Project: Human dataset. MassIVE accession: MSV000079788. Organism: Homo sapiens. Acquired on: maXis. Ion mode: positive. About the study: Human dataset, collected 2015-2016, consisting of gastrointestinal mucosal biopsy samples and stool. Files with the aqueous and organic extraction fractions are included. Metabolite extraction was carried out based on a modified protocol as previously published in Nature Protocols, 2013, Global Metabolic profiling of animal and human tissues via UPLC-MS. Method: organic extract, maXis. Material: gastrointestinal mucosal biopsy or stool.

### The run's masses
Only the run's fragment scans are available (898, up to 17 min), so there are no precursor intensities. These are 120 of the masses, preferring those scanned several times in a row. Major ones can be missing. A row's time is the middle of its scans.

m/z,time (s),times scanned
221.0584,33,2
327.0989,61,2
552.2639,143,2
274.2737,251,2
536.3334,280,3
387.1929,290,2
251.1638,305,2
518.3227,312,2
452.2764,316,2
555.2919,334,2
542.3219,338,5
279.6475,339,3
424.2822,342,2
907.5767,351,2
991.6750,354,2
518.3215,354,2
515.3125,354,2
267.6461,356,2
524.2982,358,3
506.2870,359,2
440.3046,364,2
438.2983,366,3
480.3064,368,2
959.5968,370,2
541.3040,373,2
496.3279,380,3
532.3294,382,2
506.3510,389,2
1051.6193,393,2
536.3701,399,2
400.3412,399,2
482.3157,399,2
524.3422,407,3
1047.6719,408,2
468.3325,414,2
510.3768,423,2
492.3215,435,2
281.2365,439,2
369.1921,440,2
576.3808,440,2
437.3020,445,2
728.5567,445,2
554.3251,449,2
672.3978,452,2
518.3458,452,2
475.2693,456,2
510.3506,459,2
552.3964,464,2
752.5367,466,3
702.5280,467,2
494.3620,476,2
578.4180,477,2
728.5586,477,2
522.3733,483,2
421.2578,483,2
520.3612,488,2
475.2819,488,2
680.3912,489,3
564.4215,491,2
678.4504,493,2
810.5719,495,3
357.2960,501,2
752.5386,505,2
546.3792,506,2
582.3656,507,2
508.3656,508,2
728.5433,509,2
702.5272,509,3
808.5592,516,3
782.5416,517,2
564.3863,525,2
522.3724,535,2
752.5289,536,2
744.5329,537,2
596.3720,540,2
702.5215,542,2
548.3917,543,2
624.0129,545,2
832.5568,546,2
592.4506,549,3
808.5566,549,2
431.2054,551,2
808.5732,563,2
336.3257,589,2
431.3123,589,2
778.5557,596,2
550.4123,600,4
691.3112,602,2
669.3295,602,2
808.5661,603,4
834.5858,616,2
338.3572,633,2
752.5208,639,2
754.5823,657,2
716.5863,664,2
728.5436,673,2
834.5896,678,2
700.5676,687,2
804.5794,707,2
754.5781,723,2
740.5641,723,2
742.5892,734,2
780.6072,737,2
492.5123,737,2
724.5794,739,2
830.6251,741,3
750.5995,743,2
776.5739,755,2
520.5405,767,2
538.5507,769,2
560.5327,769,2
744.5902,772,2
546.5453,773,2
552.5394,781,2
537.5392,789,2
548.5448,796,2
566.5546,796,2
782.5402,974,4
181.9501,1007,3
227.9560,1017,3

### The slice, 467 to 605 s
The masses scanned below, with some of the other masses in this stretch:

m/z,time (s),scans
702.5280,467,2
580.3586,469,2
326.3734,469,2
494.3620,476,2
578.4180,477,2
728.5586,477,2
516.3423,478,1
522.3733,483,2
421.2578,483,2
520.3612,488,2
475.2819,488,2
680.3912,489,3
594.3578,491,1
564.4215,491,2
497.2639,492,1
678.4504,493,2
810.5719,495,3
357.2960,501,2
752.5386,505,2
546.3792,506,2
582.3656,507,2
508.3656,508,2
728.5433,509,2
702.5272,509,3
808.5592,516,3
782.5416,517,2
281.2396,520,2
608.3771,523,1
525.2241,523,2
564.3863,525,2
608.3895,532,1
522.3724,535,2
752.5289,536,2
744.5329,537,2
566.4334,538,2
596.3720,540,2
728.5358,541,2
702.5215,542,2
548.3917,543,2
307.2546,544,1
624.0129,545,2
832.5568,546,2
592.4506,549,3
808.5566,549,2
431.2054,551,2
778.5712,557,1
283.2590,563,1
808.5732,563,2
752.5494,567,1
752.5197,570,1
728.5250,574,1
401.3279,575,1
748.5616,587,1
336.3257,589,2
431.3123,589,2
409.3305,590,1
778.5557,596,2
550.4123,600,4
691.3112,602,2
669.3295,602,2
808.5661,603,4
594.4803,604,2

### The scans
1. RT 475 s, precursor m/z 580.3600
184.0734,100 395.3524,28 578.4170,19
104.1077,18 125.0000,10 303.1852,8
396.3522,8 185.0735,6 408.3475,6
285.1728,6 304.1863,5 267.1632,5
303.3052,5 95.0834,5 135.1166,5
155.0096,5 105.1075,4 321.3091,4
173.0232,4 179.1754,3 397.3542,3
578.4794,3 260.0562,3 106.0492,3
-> Probably LPS 22:1, C28H54NO9P, as [M+H]+. (p = 0.86).
Annotated peaks:
  104.1077 C5H14NO+
  125.0000 C2H6O4P+
  135.1166 C10H15+
  155.0096 C3H8O5P+
  303.3052 C22H39+
  395.3524 C25H47O3+
  408.3475 C25H46NO3+

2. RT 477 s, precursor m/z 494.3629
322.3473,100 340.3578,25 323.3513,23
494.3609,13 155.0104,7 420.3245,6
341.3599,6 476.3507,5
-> [M+H]+ of LPE O-20:1, C25H52NO6P; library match, given at the level the spectrum supports. Compound class: ether lysophosphatidylethanolamine.
Annotated peaks:
  155.0104 C3H8O5P+
  322.3473 C22H44N+
  340.3578 C22H46NO+
  420.3245 C22H47NO4P+
  476.3507 C25H51NO5P+
  494.3609 C25H53NO6P+ precursor

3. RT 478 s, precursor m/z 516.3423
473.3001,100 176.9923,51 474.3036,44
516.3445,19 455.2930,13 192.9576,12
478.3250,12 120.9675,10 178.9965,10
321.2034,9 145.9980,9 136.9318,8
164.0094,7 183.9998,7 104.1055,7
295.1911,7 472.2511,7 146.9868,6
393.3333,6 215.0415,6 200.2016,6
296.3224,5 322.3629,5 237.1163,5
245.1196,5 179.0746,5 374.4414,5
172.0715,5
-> Appears at about the same time as scan 2, and together they fit one molecule, C25H52NO6P, as [M+H]+ there and [M+Na]+ here. Tentatively the lipid LPE O-20:1 (C25H52NO6P, [M+Na]+). (p = 0.56).
Annotated peaks:
  104.1055 C5H14NO+
  120.9675 C2H2O4P+
  145.9980 C2H6NNaO3P+
  176.9923 C3H7NaO5P+
  393.3333 C23H46NaO3+
  473.3001 C23H47NaO6P+
  516.3445 C25H52NNaO6P+ precursor

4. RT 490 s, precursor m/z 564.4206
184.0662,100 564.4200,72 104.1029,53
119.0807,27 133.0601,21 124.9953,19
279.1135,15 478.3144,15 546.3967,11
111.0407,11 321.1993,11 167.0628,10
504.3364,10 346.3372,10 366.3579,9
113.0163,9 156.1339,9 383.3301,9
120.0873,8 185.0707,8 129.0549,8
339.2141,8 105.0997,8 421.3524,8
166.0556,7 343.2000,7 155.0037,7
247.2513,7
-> Fragments with one fitting formula: 129.0549 C6H9O3+, 119.0807 C4H11N2O2+.

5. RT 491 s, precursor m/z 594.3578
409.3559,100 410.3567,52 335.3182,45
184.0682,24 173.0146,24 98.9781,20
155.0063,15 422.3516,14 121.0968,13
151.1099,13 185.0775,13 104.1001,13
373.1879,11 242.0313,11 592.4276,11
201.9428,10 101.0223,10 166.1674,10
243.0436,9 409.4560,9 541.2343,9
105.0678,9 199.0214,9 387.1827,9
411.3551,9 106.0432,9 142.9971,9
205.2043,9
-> Fragments with one fitting formula: 142.9971 C5H3O5+, 101.0223 C4H5O3+.

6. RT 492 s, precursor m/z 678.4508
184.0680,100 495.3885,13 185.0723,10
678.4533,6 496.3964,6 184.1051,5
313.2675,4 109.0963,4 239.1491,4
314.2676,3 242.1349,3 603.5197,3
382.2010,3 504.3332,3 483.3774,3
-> Ion formula probably C38H65NO7P+. A better scan would help confirm this. Some main peaks are unassigned, so the spectrum may be mixed.

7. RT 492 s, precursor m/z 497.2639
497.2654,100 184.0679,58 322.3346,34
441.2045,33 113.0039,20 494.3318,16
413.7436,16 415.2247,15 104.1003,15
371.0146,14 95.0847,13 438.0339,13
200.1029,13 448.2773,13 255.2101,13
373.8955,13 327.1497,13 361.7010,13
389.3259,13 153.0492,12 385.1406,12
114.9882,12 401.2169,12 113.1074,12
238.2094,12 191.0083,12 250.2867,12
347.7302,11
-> Fragments with one fitting formula: 113.1074 C6H13N2+, 95.0847 C7H11+.

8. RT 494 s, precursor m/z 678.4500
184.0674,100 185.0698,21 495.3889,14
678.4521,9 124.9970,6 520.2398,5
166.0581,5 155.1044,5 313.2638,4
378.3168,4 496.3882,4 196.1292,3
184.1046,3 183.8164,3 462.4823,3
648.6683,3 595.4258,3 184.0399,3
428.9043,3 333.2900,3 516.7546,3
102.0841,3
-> Ion formula probably C38H65NO7P+. A better scan would help confirm this. Some main peaks are unassigned, so the spectrum may be mixed.

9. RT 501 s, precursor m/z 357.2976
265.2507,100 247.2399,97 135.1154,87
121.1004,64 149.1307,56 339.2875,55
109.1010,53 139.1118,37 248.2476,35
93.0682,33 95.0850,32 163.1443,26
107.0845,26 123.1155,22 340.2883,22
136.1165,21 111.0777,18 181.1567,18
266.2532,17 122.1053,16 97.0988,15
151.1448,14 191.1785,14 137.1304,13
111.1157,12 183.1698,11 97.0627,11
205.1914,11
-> C21H41O4+; most likely C21H40O4 as [M+H]+. No structure assigned. (p = 0.95). Likely class: Glycerolipids.
Annotated peaks:
  95.0850 C7H11+
  107.0845 C8H11+
  109.1010 C8H13+
  111.1157 C8H15+
  121.1004 C9H13+
  123.1155 C9H15+
  135.1154 C10H15+
  139.1118 C9H15O+
  181.1567 C12H21O+
  191.1785 C14H23+
  247.2399 C18H31+
  265.2507 C18H33O+
  339.2875 C21H39O3+

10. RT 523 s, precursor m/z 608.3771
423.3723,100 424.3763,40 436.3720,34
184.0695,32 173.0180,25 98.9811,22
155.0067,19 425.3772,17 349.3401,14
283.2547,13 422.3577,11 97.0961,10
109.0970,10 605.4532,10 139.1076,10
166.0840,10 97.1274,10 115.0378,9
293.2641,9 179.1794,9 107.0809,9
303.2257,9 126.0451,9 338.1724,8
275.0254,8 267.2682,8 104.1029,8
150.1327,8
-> Fragments with one fitting formula: 115.0378 C5H7O3+, 107.0809 C3H11N2O2+.

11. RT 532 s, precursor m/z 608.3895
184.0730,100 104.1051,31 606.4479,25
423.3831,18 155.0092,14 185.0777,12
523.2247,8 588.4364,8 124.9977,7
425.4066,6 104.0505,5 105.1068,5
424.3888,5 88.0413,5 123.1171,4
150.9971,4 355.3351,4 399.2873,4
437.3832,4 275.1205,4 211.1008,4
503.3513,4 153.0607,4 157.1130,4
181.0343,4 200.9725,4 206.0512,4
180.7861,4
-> Tentatively the lipid LPS 24:1 (C30H58NO9P, [M+H]+). (p = 0.70).
Annotated peaks:
  123.1171 C9H15+
  155.0092 C3H8O5P+
  399.2873 C19H44O6P+
  423.3831 C27H51O3+

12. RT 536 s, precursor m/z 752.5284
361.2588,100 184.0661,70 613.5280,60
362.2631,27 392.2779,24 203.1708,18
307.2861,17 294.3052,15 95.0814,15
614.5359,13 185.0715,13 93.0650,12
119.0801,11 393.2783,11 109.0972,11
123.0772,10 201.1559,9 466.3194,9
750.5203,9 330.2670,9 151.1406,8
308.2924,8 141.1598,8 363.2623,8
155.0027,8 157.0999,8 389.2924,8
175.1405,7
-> Fragments with one fitting formula: 157.0999 C12H13+, 119.0801 C4H11N2O2+.

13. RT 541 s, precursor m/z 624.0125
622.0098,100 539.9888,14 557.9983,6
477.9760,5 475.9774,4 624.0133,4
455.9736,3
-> Likely inorganic or metal-containing ion. (p = 0.80)

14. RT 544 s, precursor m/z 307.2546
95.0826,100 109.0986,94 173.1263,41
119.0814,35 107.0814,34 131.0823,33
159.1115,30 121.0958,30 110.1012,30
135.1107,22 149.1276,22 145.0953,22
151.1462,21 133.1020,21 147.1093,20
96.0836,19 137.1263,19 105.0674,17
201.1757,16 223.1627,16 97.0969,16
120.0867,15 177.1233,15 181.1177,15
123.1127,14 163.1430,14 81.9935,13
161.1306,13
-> No annotation.

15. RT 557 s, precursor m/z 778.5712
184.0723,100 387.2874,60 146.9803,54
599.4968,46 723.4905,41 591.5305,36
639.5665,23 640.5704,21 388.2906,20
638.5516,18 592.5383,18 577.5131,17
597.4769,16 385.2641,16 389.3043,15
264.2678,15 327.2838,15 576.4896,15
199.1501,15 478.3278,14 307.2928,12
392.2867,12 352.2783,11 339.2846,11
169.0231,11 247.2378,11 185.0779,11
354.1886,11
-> Ion formula probably C45H81NO7P+.
Annotated peaks:
  264.2678 C18H34N+
  387.2874 C25H39O3+
  389.3043 C25H41O3+
  478.3278 C24H49NO6P+
  577.5131 C37H69O4+
  591.5305 C38H71O4+
  592.5383 C34H75NO4P+
  639.5665 C43H75O3+

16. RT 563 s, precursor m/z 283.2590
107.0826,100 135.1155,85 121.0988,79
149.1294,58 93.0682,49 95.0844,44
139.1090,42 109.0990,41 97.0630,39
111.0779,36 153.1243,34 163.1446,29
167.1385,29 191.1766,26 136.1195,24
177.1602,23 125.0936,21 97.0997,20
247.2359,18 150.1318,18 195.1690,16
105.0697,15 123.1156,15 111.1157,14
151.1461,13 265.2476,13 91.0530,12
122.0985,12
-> Neutral losses: H2O to 265.2476, 2 H2O to 247.2359.

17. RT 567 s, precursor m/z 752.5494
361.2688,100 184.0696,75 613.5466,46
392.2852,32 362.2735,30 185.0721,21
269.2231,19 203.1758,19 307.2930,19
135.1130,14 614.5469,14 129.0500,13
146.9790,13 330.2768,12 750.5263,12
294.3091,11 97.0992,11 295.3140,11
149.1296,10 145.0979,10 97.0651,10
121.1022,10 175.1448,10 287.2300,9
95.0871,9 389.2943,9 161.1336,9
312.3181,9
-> Fragments with one fitting formula: 97.0651 C6H9O+.

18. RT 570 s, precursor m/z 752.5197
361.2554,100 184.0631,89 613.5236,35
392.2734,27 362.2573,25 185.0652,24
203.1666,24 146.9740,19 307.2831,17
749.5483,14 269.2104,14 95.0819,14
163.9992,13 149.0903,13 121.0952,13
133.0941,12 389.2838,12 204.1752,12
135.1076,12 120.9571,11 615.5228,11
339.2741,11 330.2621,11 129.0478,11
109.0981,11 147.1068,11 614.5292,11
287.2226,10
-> No confident match or formula.

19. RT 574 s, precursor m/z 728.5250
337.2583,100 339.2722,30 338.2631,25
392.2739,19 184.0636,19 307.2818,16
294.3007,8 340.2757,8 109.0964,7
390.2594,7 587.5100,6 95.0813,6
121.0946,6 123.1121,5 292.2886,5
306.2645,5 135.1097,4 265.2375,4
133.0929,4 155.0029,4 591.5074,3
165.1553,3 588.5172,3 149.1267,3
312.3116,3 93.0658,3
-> Tentatively the lipid HexCer 32:0;O4 (C38H75NO10, [M+Na]+). This ion alone may not settle the call. (p = 0.57).
Annotated peaks:
  306.2645 C16H36NO4+
  337.2583 C17H37O6+
  392.2739 C21H39NNaO4+

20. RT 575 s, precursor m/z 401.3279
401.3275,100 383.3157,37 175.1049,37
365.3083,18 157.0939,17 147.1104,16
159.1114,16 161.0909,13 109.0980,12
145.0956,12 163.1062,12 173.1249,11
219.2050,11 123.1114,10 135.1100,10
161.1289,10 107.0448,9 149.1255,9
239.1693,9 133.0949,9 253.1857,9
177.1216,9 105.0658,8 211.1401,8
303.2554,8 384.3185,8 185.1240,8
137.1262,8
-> Neutral losses: H2O to 383.3157. Fragments with one fitting formula: 163.1062 C6H15N2O3+, 161.0909 C6H13N2O3+, 145.0956 C6H13N2O2+.

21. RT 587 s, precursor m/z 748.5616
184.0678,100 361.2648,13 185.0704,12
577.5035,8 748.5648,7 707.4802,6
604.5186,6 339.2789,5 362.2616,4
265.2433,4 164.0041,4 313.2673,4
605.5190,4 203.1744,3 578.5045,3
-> Ion formula probably C44H79NO6P+. Some main peaks are unassigned, so the spectrum may be mixed.

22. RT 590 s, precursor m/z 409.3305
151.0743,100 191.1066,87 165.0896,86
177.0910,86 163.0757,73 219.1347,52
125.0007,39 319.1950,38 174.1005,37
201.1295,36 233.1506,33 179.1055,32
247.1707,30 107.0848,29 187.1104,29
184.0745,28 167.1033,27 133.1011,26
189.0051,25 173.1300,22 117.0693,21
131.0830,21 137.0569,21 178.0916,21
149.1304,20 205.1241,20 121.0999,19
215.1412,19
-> Fragments with one fitting formula: 133.1011 C10H13+, 117.0693 C9H9+, 107.0848 C8H11+.

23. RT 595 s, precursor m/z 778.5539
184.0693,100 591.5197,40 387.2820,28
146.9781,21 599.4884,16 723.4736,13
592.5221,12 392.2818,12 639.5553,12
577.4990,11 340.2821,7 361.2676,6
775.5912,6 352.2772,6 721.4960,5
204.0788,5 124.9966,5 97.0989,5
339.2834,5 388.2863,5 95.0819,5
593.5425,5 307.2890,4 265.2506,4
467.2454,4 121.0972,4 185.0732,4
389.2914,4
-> Ion formula probably C41H81NO10P+. A better scan would help confirm this. (p = 0.73).
Annotated peaks:
  146.9781 C3HNO6+•
  265.2506 C18H33O+
  340.2821 C20H38NO3+
  639.5553 C39H75O6+
  721.4960 C38H74O10P+

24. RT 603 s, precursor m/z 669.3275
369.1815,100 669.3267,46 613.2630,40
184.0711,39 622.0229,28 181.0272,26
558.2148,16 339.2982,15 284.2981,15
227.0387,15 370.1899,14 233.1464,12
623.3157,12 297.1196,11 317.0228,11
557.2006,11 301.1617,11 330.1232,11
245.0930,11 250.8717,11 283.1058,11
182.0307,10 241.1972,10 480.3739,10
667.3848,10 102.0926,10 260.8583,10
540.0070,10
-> Neutral losses: C4H8 to 613.2630.

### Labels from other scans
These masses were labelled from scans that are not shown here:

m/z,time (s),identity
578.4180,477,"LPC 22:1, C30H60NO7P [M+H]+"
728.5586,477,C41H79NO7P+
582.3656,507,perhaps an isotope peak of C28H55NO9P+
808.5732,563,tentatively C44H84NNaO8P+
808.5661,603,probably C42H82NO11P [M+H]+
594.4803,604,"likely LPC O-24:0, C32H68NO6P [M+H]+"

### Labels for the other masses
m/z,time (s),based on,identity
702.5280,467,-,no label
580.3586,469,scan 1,"likely LPS 22:1, C28H54NO9P [M+H]+"
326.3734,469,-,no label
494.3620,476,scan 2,"putatively LPE O-20:1, C25H52NO6P [M+H]+"
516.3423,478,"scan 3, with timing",probably [M+Na]+ of the molecule that gives 494.3620 (putatively LPE O-20:1)
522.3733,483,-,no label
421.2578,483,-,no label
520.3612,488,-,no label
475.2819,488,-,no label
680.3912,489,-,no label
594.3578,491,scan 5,no label
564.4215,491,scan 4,no label
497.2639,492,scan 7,no label
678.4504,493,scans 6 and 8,tentatively C38H65NO7P+ (the spectrum may be mixed)
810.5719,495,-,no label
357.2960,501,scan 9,probably C21H40O4 [M+H]+
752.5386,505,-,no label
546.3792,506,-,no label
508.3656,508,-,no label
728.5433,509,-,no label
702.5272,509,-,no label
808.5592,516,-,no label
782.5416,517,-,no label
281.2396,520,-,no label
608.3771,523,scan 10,no label
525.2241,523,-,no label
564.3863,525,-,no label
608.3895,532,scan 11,"tentatively LPS 24:1, C30H58NO9P [M+H]+"
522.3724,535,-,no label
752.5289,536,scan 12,no label
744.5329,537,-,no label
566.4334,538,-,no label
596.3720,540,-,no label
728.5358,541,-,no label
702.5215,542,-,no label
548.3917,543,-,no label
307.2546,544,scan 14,no label
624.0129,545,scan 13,probably an inorganic or metal-containing ion
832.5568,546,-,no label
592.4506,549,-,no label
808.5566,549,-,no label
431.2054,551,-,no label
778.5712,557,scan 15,tentatively C45H81NO7P+
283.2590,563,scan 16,no label
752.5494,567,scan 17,no label
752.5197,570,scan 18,no label
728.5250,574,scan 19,"tentatively HexCer 32:0;O4, C38H75NO10 [M+Na]+"
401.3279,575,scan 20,no label
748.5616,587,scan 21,tentatively C44H79NO6P+ (the spectrum may be mixed)
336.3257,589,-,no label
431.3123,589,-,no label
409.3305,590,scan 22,no label
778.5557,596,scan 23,tentatively C41H81NO10P+
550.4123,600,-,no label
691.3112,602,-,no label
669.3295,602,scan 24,no label

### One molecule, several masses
- At 476 s, 2 masses probably come from one molecule, putatively LPE O-20:1 (C25H52NO6P): 494.3620 [M+H]+ and 516.3423 [M+Na]+.